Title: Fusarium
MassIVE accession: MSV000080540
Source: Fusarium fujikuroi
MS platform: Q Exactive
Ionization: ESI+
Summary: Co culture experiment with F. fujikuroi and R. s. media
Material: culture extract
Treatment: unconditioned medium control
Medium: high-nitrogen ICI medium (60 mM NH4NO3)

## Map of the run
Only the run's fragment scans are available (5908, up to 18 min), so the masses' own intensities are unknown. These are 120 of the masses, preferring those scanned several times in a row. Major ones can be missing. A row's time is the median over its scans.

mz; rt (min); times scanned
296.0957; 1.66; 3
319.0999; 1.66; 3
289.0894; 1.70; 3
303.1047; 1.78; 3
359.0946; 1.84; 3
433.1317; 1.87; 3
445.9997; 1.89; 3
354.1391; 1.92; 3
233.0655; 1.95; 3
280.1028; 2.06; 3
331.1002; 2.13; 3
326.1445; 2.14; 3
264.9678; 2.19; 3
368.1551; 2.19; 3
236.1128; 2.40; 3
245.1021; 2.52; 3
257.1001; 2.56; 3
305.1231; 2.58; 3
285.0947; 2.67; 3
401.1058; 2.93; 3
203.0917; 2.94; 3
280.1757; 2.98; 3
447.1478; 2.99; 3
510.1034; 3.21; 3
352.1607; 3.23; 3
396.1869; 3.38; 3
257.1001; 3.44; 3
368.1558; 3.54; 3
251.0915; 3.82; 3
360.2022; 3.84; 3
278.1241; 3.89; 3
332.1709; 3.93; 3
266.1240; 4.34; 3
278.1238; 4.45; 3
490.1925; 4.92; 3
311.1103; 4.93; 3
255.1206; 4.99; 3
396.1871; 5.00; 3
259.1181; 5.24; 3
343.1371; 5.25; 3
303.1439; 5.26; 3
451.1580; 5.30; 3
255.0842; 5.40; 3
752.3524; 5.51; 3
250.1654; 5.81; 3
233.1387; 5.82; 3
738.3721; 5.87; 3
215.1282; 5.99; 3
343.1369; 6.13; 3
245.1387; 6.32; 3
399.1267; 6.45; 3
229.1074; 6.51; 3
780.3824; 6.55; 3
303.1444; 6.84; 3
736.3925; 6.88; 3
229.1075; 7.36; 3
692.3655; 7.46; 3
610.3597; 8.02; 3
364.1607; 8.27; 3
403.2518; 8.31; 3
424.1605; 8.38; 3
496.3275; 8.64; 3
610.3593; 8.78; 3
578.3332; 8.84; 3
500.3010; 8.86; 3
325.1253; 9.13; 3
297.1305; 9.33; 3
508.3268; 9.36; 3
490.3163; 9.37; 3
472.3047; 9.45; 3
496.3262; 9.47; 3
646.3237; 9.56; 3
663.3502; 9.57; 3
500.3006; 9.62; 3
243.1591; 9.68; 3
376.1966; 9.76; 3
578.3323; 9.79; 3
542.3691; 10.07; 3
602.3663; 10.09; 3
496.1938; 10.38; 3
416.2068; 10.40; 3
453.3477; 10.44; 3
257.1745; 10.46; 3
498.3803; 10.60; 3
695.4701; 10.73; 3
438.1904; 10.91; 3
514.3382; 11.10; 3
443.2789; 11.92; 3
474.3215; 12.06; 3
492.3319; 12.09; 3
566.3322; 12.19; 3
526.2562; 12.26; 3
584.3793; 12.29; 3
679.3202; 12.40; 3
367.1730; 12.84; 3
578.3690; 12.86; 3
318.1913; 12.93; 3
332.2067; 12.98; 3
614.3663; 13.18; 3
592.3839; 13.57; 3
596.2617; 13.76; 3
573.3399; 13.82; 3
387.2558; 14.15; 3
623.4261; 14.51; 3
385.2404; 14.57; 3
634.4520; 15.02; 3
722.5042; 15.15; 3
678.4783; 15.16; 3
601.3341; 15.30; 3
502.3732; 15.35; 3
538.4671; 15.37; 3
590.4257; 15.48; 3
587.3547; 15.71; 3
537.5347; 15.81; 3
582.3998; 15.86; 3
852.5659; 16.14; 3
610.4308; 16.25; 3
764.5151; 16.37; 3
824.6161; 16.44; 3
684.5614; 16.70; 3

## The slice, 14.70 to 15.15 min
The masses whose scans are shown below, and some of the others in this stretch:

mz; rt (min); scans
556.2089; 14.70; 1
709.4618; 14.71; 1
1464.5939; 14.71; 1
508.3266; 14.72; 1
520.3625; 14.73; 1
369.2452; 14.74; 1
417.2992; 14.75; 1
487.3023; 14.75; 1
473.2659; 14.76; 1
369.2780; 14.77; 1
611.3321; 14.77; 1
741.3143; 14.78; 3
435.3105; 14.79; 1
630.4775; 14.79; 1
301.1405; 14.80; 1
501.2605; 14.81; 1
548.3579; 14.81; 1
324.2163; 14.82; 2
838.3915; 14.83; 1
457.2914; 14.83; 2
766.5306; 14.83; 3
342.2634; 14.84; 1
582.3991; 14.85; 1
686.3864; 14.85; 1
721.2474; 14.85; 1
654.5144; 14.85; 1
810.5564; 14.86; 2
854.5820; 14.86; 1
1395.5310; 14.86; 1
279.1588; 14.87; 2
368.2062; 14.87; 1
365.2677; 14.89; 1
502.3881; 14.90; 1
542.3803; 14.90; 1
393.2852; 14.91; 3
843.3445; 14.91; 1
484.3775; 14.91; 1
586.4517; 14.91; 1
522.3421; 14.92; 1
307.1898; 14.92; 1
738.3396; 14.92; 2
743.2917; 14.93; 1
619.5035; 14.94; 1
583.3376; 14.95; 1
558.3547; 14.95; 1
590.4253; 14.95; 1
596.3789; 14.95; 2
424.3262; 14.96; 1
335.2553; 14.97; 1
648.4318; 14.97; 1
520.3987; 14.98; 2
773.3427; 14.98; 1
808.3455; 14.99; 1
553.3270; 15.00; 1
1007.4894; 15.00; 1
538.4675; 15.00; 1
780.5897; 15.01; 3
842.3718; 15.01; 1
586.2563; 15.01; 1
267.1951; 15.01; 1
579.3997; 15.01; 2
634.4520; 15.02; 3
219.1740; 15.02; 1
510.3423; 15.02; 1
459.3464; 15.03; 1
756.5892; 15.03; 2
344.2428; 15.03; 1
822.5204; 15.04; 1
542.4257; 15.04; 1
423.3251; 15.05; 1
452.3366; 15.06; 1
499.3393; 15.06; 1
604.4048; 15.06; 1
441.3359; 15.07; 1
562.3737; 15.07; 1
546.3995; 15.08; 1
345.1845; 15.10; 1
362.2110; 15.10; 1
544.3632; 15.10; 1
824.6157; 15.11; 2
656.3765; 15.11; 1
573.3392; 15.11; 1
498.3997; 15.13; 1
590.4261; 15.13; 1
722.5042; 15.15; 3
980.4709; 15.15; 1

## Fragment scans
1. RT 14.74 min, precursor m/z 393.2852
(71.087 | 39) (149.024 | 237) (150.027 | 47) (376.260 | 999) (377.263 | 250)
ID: Tentative composition C21H37N4O3+. Estimated probability 0.64.
Candidates for C21H33N3O3 [M+NH4]+, with the chance of each:
- CC(C)(C)C(=O)Nc1cc(NC(=O)C(C)(C)C)cc(NC(=O)C(C)(C)C)c1: 25%
- not listed: 75%
Fragment ions:
- 376.260 = C21H34N3O3+
- 149.024 = C8H5O3+

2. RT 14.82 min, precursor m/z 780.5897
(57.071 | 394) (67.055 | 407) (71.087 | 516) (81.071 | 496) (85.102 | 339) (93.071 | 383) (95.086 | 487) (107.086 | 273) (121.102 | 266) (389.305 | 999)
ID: The ion is C45H83NO7P+. Estimated probability 0.96. Class: Glycerophospholipids.
Fragment ions:
- 389.305 = C25H41O3+
- 121.102 = C9H13+
- 107.086 = C8H11+
- 95.086 = C7H11+
- 93.071 = C7H9+
- 85.102 = C6H13+
- 81.071 = C6H9+
- 71.087 = C5H11+
- 67.055 = C5H7+
- 57.071 = C4H9+

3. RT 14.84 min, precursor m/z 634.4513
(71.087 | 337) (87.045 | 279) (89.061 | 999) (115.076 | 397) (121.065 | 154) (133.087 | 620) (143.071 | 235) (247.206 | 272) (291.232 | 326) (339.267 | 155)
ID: Nonoxynol-9, CCCCCCCCCc1ccc(OCCOCCOCCOCCOCCOCCOCCOCCOCCO)cc1 or a close isomer (C33H60O10, [M+NH4]+). Estimated probability 0.97.
Candidates for C33H60O10 [M+NH4]+, with the chance of each:
- Nonoxynol-9, CCCCCCCCCc1ccc(OCCOCCOCCOCCOCCOCCOCCOCCOCCO)cc1: 22%
- not listed: 78%
Fragment ions:
- 291.232 = C19H31O2+
- 247.206 = C17H27O+
- 133.087 = C6H13O3+
- 121.065 = C8H9O+
- 115.076 = C6H11O2+
- 89.061 = C4H9O2+
- 87.045 = C4H7O2+
- 71.087 = C5H11+

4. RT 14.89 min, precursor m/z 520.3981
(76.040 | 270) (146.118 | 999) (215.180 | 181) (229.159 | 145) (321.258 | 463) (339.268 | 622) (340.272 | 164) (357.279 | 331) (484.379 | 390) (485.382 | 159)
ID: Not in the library, but it fragments like Val-DCA (CC(C)C(NC(=O)CCC(C)C1CCC2C3CCC4CC(O)CCC4(C)C3CC(O)C12C)C(=O)O) offset by +28.0313 = +C2H4. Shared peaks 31, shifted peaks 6. Likely C31H53NO5, observed as [M+H]+. Treat the relationship as a lead only.
Fragment ions:
- 484.379 = C31H50NO3+
- 229.159 = C16H21O+
- 215.180 = C16H23+
- 146.118 = C7H16NO2+

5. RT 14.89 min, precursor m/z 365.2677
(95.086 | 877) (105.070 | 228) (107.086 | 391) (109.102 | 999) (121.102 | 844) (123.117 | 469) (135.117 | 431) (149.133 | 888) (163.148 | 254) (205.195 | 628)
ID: C22H37O4+; most likely C22H36O4 as [M+H]+. No structure assigned. Estimated probability 0.96. Class: Prenol lipids.
Fragment ions:
- 205.195 = C15H25+
- 163.148 = C12H19+
- 149.133 = C11H17+
- 135.117 = C10H15+
- 123.117 = C9H15+
- 121.102 = C9H13+
- 109.102 = C8H13+
- 107.086 = C8H11+
- 105.070 = C8H9+
- 95.086 = C7H11+

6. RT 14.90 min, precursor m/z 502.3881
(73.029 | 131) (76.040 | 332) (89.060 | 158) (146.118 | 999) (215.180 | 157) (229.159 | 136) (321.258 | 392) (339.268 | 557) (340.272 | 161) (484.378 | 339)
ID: Appears at about the same time as scan 4, and the two masses fit one molecule, C31H53NO5, as [M+H]+ there and [M+H-H2O]+ here. So this ion is probably C31H52NO4+.
Fragment ions:
- 484.378 = C31H50NO3+
- 339.268 = C24H35O+
- 229.159 = C16H21O+
- 215.180 = C16H23+
- 146.118 = C7H16NO2+

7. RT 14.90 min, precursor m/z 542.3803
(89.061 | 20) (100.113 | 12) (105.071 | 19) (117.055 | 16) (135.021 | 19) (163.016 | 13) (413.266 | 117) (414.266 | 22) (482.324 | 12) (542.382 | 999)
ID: Elutes with scan 4, and together they fit one molecule, C31H53NO5, as [M+H]+ there and [M+Na]+ here. The ion is then C31H53NNaO5+.
Fragment ions:
- 542.382 = C31H53NNaO5+ (precursor)
- 482.324 = C28H45NNaO4+
- 413.266 = C24H38NaO4+
- 117.055 = C5H9O3+
- 105.071 = C8H9+
- 100.113 = C6H14N+

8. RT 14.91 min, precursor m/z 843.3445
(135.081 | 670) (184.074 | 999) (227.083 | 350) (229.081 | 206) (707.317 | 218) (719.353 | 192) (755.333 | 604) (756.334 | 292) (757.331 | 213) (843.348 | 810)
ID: Not annotated.

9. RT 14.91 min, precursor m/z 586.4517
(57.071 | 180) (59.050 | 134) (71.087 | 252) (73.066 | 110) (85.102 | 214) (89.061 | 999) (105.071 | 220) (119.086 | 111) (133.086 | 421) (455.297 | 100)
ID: The ion is C29H64NO10+. Estimated probability 1.00. Class: Organooxygen compounds.
Fragment ions:
- 133.086 = C6H13O3+
- 119.086 = C9H11+
- 105.071 = C8H9+
- 89.061 = C4H9O2+
- 85.102 = C6H13+
- 73.066 = C4H9O+
- 71.087 = C5H11+
- 59.050 = C3H7O+
- 57.071 = C4H9+

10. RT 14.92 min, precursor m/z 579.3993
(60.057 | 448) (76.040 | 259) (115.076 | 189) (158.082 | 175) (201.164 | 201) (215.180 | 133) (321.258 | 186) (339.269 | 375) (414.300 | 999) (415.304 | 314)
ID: C32H55N2O7+; most likely C32H51NO7 as [M+NH4]+. No structure assigned. Estimated probability 0.71.
Fragment ions:
- 414.300 = C26H40NO3+
- 339.269 = C24H35O+
- 215.180 = C16H23+
- 201.164 = C15H21+
- 158.082 = C7H12NO3+
- 115.076 = C6H11O2+
- 76.040 = C2H6NO2+

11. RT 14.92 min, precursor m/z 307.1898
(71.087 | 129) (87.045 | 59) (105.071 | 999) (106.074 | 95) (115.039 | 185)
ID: C18H27O4+; most likely C18H26O4 as [M+H]+. No structure assigned. Estimated probability 1.00.
Fragment ions:
- 115.039 = C5H7O3+
- 105.071 = C8H9+
- 87.045 = C4H7O2+
- 71.087 = C5H11+

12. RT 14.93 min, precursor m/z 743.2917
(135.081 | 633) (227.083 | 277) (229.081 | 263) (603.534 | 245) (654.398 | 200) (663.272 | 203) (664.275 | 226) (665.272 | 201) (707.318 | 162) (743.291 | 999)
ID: Losses from the precursor: HCl to 707.318. Fragments with one fitting formula: 135.081 C9H11O+.

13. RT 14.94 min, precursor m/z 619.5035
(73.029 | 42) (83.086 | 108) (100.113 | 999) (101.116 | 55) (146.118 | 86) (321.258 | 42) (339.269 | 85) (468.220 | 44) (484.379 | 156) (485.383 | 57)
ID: Fragments with one fitting formula: 100.113 C6H14N+, 83.086 C6H11+.

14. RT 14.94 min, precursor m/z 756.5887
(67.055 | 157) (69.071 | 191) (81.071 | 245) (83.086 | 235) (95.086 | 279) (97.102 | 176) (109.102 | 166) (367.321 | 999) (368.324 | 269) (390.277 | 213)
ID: C43H83NO7P+; most likely C43H82NO7P as [M+H]+. No structure assigned. Estimated probability 0.98. Class: Glycerophospholipids.
Fragment ions:
- 390.277 = C20H41NO4P+
- 367.321 = C23H43O3+
- 109.102 = C8H13+
- 97.102 = C7H13+
- 95.086 = C7H11+
- 83.086 = C6H11+
- 81.071 = C6H9+
- 69.071 = C5H9+
- 67.055 = C5H7+

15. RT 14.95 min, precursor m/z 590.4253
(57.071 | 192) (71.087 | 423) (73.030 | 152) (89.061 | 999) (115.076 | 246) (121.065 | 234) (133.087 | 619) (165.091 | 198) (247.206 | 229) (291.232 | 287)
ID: The ion is C31H60NO9+. Estimated probability 1.00. Class: Phenol ethers.
Fragment ions:
- 291.232 = C19H31O2+
- 247.206 = C17H27O+
- 165.091 = C10H13O2+
- 121.065 = C8H9O+
- 115.076 = C6H11O2+
- 73.030 = C3H5O2+
- 71.087 = C5H11+
- 57.071 = C4H9+

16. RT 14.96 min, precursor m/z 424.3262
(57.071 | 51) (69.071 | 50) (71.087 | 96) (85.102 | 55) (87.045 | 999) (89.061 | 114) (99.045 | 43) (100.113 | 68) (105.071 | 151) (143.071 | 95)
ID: Tentative composition C21H46NO7+. Estimated probability 0.51.
Fragment ions:
- 105.071 = C8H9+
- 99.045 = C5H7O2+
- 89.061 = C4H9O2+
- 87.045 = C4H7O2+
- 85.102 = C6H13+
- 71.087 = C5H11+
- 69.071 = C5H9+
- 57.071 = C4H9+

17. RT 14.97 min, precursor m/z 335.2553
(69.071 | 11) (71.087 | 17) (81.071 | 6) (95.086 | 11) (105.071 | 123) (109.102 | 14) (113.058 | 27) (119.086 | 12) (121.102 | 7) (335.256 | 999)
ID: Tentative formulas, best first: C19H36NaO3+, score 0.23. Fragments with one fitting formula: 121.102 C9H13+, 119.086 C9H11+, 109.102 C8H13+, 105.071 C8H9+, 95.086 C7H11+, 71.087 C5H11+, 69.071 C5H9+.

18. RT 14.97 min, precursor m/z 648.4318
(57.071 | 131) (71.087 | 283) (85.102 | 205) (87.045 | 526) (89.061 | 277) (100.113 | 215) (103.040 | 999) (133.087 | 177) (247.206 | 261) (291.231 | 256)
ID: The ion is C33H62NO11+. Estimated probability 1.00. Class: Phenol ethers.
Fragment ions:
- 291.231 = C19H31O2+
- 247.206 = C17H27O+
- 133.087 = C6H13O3+
- 103.040 = C4H7O3+
- 89.061 = C4H9O2+
- 87.045 = C4H7O2+
- 85.102 = C6H13+
- 71.087 = C5H11+
- 57.071 = C4H9+

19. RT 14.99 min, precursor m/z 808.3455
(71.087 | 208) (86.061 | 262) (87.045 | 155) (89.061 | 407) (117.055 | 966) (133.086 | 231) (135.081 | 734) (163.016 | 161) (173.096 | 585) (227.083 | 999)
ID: Fragments with one fitting formula: 135.081 C9H11O+, 117.055 C5H9O3+, 89.061 C4H9O2+, 87.045 C4H7O2+, 86.061 C4H8NO+, 71.087 C5H11+. Often a marker: 89.061 (polyethylene glycol unit); isomers are possible.

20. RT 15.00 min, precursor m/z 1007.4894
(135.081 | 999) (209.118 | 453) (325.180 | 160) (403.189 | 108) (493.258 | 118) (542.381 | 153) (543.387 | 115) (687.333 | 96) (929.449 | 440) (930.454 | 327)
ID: Losses from the precursor: C6H6 to 929.449. Fragments with one fitting formula: 135.081 C9H11O+.

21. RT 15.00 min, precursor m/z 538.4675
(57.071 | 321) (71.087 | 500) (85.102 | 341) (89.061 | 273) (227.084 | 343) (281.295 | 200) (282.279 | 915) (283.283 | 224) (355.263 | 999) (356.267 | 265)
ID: The ion is C29H64NO7+. Estimated probability 0.94.
Fragment ions:
- 282.279 = C18H36NO+
- 85.102 = C6H13+
- 71.087 = C5H11+
- 57.071 = C4H9+

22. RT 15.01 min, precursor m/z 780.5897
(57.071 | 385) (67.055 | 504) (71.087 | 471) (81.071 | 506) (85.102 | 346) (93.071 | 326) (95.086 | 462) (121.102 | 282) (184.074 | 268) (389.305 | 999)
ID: The ion is C45H83NO7P+. Estimated probability 0.96. Class: Glycerophospholipids.
Fragment ions:
- 389.305 = C25H41O3+
- 184.074 = C5H15NO4P+
- 121.102 = C9H13+
- 95.086 = C7H11+
- 93.071 = C7H9+
- 85.102 = C6H13+
- 81.071 = C6H9+
- 71.087 = C5H11+
- 67.055 = C5H7+
- 57.071 = C4H9+

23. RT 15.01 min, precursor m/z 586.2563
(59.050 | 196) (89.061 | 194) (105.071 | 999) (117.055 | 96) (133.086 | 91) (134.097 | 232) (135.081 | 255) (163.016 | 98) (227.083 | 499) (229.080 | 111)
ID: Fragments with one fitting formula: 134.097 C9H12N+, 117.055 C5H9O3+, 105.071 C8H9+, 89.061 C4H9O2+, 59.050 C3H7O+. Often a marker: 89.061 (polyethylene glycol unit); isomers are possible.

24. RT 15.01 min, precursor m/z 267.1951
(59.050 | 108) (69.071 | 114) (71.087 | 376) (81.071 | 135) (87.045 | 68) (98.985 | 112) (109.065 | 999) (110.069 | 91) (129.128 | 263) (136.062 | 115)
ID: C16H27O3+; most likely C16H26O3 as [M+H]+. No structure assigned. Estimated probability 0.77.
Fragment ions:
- 129.128 = C8H17O+
- 109.065 = C7H9O+
- 87.045 = C4H7O2+
- 81.071 = C6H9+
- 71.087 = C5H11+
- 69.071 = C5H9+
- 59.050 = C3H7O+

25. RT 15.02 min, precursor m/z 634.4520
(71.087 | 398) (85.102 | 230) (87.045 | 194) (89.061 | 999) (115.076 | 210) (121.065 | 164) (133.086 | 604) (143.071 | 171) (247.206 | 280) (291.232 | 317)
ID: The ion is C33H64NO10+. Estimated probability 1.00.
Fragment ions:
- 291.232 = C19H31O2+
- 247.206 = C17H27O+
- 133.086 = C6H13O3+
- 121.065 = C8H9O+
- 115.076 = C6H11O2+
- 89.061 = C4H9O2+
- 87.045 = C4H7O2+
- 85.102 = C6H13+
- 71.087 = C5H11+

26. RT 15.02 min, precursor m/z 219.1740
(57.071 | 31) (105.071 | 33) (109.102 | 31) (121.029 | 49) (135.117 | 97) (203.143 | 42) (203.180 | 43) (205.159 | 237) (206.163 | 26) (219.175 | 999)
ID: The ion is C15H23O+. Estimated probability 1.00.
Fragment ions:
- 219.175 = C15H23O+ (precursor)
- 205.159 = C14H21O+
- 203.143 = C14H19O+
- 135.117 = C10H15+
- 109.102 = C8H13+
- 105.071 = C8H9+
- 57.071 = C4H9+

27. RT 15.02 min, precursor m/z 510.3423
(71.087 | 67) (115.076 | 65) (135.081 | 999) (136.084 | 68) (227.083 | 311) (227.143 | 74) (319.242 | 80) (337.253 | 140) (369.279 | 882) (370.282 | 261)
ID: C28H48NO7+; most likely C28H44O7 as [M+NH4]+. No structure assigned. Estimated probability 0.96. Class: Steroids and steroid derivatives.
Fragment ions:
- 369.279 = C25H37O2+
- 227.143 = C16H19O+
- 135.081 = C9H11O+
- 115.076 = C6H11O2+
- 71.087 = C5H11+

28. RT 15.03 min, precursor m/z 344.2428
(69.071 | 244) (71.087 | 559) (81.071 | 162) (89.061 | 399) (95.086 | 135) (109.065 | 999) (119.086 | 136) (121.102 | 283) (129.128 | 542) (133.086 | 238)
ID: The ion is C18H34NO5+. Estimated probability 0.99.
Fragment ions:
- 129.128 = C8H17O+
- 121.102 = C9H13+
- 119.086 = C9H11+
- 109.065 = C7H9O+
- 95.086 = C7H11+
- 81.071 = C6H9+
- 71.087 = C5H11+
- 69.071 = C5H9+

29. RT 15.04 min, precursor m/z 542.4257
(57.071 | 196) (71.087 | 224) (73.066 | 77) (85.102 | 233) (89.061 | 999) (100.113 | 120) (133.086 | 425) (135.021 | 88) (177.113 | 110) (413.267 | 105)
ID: The ion is C27H60NO9+. Estimated probability 1.00. Class: Organooxygen compounds.
Fragment ions:
- 177.113 = C8H17O4+
- 133.086 = C6H13O3+
- 89.061 = C4H9O2+
- 85.102 = C6H13+
- 73.066 = C4H9O+
- 71.087 = C5H11+
- 57.071 = C4H9+

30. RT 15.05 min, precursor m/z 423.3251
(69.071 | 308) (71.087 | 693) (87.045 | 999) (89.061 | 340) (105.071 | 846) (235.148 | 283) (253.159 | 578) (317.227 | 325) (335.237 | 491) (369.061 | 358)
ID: The ion is C29H43O2+. This ion alone may not settle the call. Estimated probability 0.91.
Fragment ions:
- 335.237 = C24H31O+
- 253.159 = C18H21O+
- 235.148 = C18H19+
- 105.071 = C8H9+
- 87.045 = C4H7O2+
- 71.087 = C5H11+
- 69.071 = C5H9+

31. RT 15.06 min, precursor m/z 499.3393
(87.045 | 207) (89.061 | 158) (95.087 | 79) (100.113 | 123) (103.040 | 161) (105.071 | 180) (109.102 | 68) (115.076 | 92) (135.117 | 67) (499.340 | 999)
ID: C29H48NaO5+; most likely C29H48O5 as [M+Na]+. No structure assigned. Estimated probability 0.85. Class: Steroids and steroid derivatives. This ion alone may not settle the call.
Fragment ions:
- 499.340 = C29H48NaO5+ (precursor)
- 135.117 = C10H15+
- 115.076 = C6H11O2+
- 109.102 = C8H13+
- 105.071 = C8H9+
- 103.040 = C4H7O3+
- 95.087 = C7H11+
- 87.045 = C4H7O2+

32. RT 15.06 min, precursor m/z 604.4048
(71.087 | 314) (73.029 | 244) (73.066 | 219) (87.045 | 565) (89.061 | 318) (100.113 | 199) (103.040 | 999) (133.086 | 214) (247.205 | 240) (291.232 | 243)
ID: C31H58NO10+; most likely C31H54O10 as [M+NH4]+. No structure assigned. Estimated probability 0.99. Class: Phenol ethers.
Candidates for C31H54O10 [M+NH4]+, with the chance of each:
- CCCCCCCCCc1ccc(OCCOCCOCCOCCOCCOCCOCCOCC(=O)O)cc1: 44%
- not listed: 56%
Fragment ions:
- 291.232 = C19H31O2+
- 247.205 = C17H27O+
- 133.086 = C6H13O3+
- 103.040 = C4H7O3+
- 89.061 = C4H9O2+
- 87.045 = C4H7O2+
- 73.066 = C4H9O+
- 73.029 = C3H5O2+
- 71.087 = C5H11+

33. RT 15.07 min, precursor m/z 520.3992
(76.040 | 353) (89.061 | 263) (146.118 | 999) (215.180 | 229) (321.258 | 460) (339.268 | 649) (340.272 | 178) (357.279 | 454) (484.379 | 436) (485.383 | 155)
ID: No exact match. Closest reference: Ile-DCA, CCC(C)C(NC(=O)CCC(C)C1CCC2C3CCC4CC(O)CCC4(C)C3CC(O)C12C)C(=O)O ([M+H]+ 506.3840), shifted by +14.0157 (+CH2). 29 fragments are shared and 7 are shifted. Likely C31H53NO5, observed as [M+H]+. Treat the relationship as a lead only.
Fragment ions:
- 484.379 = C31H50NO3+
- 215.180 = C16H23+
- 146.118 = C7H16NO2+

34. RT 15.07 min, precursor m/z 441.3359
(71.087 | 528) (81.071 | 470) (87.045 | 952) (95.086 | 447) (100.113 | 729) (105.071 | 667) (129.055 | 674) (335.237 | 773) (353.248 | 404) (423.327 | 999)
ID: The ion is C29H45O3+. Estimated probability 0.96.
Fragment ions:
- 423.327 = C29H43O2+
- 353.248 = C24H33O2+
- 129.055 = C6H9O3+
- 105.071 = C8H9+
- 95.086 = C7H11+
- 87.045 = C4H7O2+
- 81.071 = C6H9+
- 71.087 = C5H11+

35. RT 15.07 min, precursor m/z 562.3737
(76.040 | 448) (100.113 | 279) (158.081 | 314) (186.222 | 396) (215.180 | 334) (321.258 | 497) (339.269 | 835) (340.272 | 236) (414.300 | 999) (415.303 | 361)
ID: Comes out with scan 10, and the two masses fit one molecule, C32H51NO7, as [M+NH4]+ there and [M+H]+ here. The ion is then C32H52NO7+.
Fragment ions:
- 414.300 = C26H40NO3+
- 339.269 = C24H35O+
- 321.258 = C24H33+
- 215.180 = C16H23+
- 186.222 = C12H28N+
- 158.081 = C7H12NO3+
- 100.113 = C6H14N+
- 76.040 = C2H6NO2+

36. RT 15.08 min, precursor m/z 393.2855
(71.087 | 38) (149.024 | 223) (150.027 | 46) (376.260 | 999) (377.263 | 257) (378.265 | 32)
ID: Tentative composition C21H37N4O3+. Estimated probability 0.64.
Candidates for C21H33N3O3 [M+NH4]+, with the chance of each:
- CC(C)(C)C(=O)Nc1cc(NC(=O)C(C)(C)C)cc(NC(=O)C(C)(C)C)c1: 25%
- not listed: 75%
Fragment ions:
- 376.260 = C21H34N3O3+
- 149.024 = C8H5O3+

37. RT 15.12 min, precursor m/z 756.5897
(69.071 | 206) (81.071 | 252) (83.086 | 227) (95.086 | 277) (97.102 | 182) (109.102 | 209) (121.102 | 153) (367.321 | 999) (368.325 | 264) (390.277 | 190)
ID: C43H83NO7P+; most likely C43H82NO7P as [M+H]+. No structure assigned. Estimated probability 0.98. Class: Glycerophospholipids.
Fragment ions:
- 390.277 = C20H41NO4P+
- 367.321 = C23H43O3+
- 121.102 = C9H13+
- 109.102 = C8H13+
- 97.102 = C7H13+
- 95.086 = C7H11+
- 83.086 = C6H11+
- 81.071 = C6H9+
- 69.071 = C5H9+

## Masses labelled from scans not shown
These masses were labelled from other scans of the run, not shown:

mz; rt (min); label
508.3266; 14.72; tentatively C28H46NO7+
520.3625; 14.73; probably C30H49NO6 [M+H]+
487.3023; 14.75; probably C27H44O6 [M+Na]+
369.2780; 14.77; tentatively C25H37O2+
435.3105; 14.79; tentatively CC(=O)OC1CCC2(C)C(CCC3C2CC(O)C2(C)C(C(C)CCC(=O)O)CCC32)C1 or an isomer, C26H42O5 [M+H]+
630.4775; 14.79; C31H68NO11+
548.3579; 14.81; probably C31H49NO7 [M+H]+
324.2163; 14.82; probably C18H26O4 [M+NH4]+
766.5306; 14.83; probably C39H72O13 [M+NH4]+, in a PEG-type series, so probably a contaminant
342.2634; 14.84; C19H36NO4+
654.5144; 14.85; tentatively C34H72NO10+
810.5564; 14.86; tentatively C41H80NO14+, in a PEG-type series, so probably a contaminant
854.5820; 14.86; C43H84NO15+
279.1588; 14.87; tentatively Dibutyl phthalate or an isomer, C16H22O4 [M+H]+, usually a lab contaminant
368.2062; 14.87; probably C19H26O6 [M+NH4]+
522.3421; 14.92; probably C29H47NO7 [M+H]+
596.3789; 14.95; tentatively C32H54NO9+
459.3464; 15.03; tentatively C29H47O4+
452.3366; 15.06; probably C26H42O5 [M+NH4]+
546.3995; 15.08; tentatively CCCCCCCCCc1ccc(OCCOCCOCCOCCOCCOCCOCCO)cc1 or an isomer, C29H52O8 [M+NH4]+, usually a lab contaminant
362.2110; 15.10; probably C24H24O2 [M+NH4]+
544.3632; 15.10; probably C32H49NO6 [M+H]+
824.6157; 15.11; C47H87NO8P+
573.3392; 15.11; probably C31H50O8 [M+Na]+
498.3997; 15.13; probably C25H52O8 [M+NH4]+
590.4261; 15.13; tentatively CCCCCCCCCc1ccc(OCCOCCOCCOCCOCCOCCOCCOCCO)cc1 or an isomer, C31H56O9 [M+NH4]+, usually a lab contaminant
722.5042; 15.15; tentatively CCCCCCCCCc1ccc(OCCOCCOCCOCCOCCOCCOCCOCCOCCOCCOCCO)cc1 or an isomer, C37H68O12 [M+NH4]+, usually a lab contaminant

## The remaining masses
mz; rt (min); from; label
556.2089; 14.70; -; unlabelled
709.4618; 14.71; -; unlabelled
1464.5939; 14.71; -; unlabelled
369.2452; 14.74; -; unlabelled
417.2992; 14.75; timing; probably [M+H-H2O]+ of the molecule that gives 435.3105 (C26H42O5)
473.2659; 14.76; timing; probably [M+K]+ of the molecule that gives 435.3105 (C26H42O5)
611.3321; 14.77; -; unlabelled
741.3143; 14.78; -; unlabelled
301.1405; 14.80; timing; probably [M+Na]+ of the molecule that gives 279.1588 (tentatively Dibutyl phthalate or an isomer), usually a lab contaminant
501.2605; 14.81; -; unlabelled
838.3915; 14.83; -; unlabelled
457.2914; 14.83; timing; probably [M+Na]+ of the molecule that gives 435.3105 (C26H42O5)
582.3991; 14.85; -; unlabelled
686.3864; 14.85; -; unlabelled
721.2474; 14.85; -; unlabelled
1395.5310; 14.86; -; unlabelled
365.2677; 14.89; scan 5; probably C22H36O4 [M+H]+
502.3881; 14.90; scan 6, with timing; probably [M+H-H2O]+ of the molecule that gives 520.3987 (C31H53NO5)
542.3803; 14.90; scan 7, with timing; probably [M+Na]+ of the molecule that gives 520.3987 (C31H53NO5)
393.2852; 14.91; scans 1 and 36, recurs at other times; tentatively C21H37N4O3+ (perhaps background, or a peak's tail)
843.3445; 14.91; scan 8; unlabelled
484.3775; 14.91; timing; probably [M+H-2H2O]+ of the molecule that gives 520.3987 (C31H53NO5)
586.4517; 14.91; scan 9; C29H64NO10+
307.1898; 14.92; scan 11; probably C18H26O4 [M+H]+
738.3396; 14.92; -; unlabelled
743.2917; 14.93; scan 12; unlabelled
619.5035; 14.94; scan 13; unlabelled
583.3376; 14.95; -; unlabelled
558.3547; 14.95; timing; probably [M+K]+ of the molecule that gives 520.3987 (C31H53NO5)
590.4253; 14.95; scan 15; C31H60NO9+
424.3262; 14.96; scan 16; tentatively C21H46NO7+
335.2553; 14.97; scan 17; unlabelled
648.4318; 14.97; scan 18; C33H62NO11+
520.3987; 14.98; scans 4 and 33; probably C31H53NO5 [M+H]+
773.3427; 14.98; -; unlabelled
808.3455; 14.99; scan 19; unlabelled
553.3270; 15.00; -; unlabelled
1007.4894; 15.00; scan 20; unlabelled
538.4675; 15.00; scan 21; C29H64NO7+
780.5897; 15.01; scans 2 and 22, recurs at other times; C45H83NO7P+ (perhaps background, or a peak's tail)
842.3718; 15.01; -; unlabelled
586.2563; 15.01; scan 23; unlabelled
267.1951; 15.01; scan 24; probably C16H26O3 [M+H]+
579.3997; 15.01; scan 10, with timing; probably [M+NH4]+ of the molecule that gives 562.3737 (C32H51NO7)
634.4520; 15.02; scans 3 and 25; Nonoxynol-9 or an isomer, C33H60O10 [M+NH4]+, usually a lab contaminant
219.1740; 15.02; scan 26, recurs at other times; C15H23O+ (perhaps background, or a peak's tail)
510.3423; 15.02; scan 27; probably C28H44O7 [M+NH4]+
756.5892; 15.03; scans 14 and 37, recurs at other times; probably C43H82NO7P [M+H]+ (perhaps background, or a peak's tail)
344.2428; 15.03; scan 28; C18H34NO5+
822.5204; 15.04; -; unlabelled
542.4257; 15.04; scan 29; C27H60NO9+
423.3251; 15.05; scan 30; probably C29H43O2+
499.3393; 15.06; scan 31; probably C29H48O5 [M+Na]+
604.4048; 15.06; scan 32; probably C31H54O10 [M+NH4]+
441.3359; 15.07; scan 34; C29H45O3+
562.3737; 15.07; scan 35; probably C32H51NO7 [M+H]+
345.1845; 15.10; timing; probably [M+H]+ of the molecule that gives 362.2110 (C24H24O2)
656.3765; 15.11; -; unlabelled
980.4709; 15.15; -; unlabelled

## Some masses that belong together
- At 14.79 min, 4 masses probably come from one molecule, tentatively CC(=O)OC1CCC2(C)C(CCC3C2CC(O)C2(C)C(C(C)CCC(=O)O)CCC32)C1 or an isomer (C26H42O5): 435.3105 [M+H]+, 457.2914 [M+Na]+, 473.2659 [M+K]+ and 417.2992 [M+H-H2O]+.
- At 14.87 min, 2 masses probably come from one molecule, tentatively Dibutyl phthalate or an isomer (C16H22O4), usually a lab contaminant: 279.1588 [M+H]+ and 301.1405 [M+Na]+.
- At 14.98 min, 5 masses probably come from one molecule, C31H53NO5: 520.3987 [M+H]+, 542.3803 [M+Na]+, 558.3547 [M+K]+, 502.3881 [M+H-H2O]+ and 484.3775 [M+H-2H2O]+.
- At 15.07 min, 2 masses probably come from one molecule, C32H51NO7: 562.3737 [M+H]+ and 579.3997 [M+NH4]+.
- At 15.10 min, 2 masses probably come from one molecule, C24H24O2: 362.2110 [M+NH4]+ and 345.1845 [M+H]+.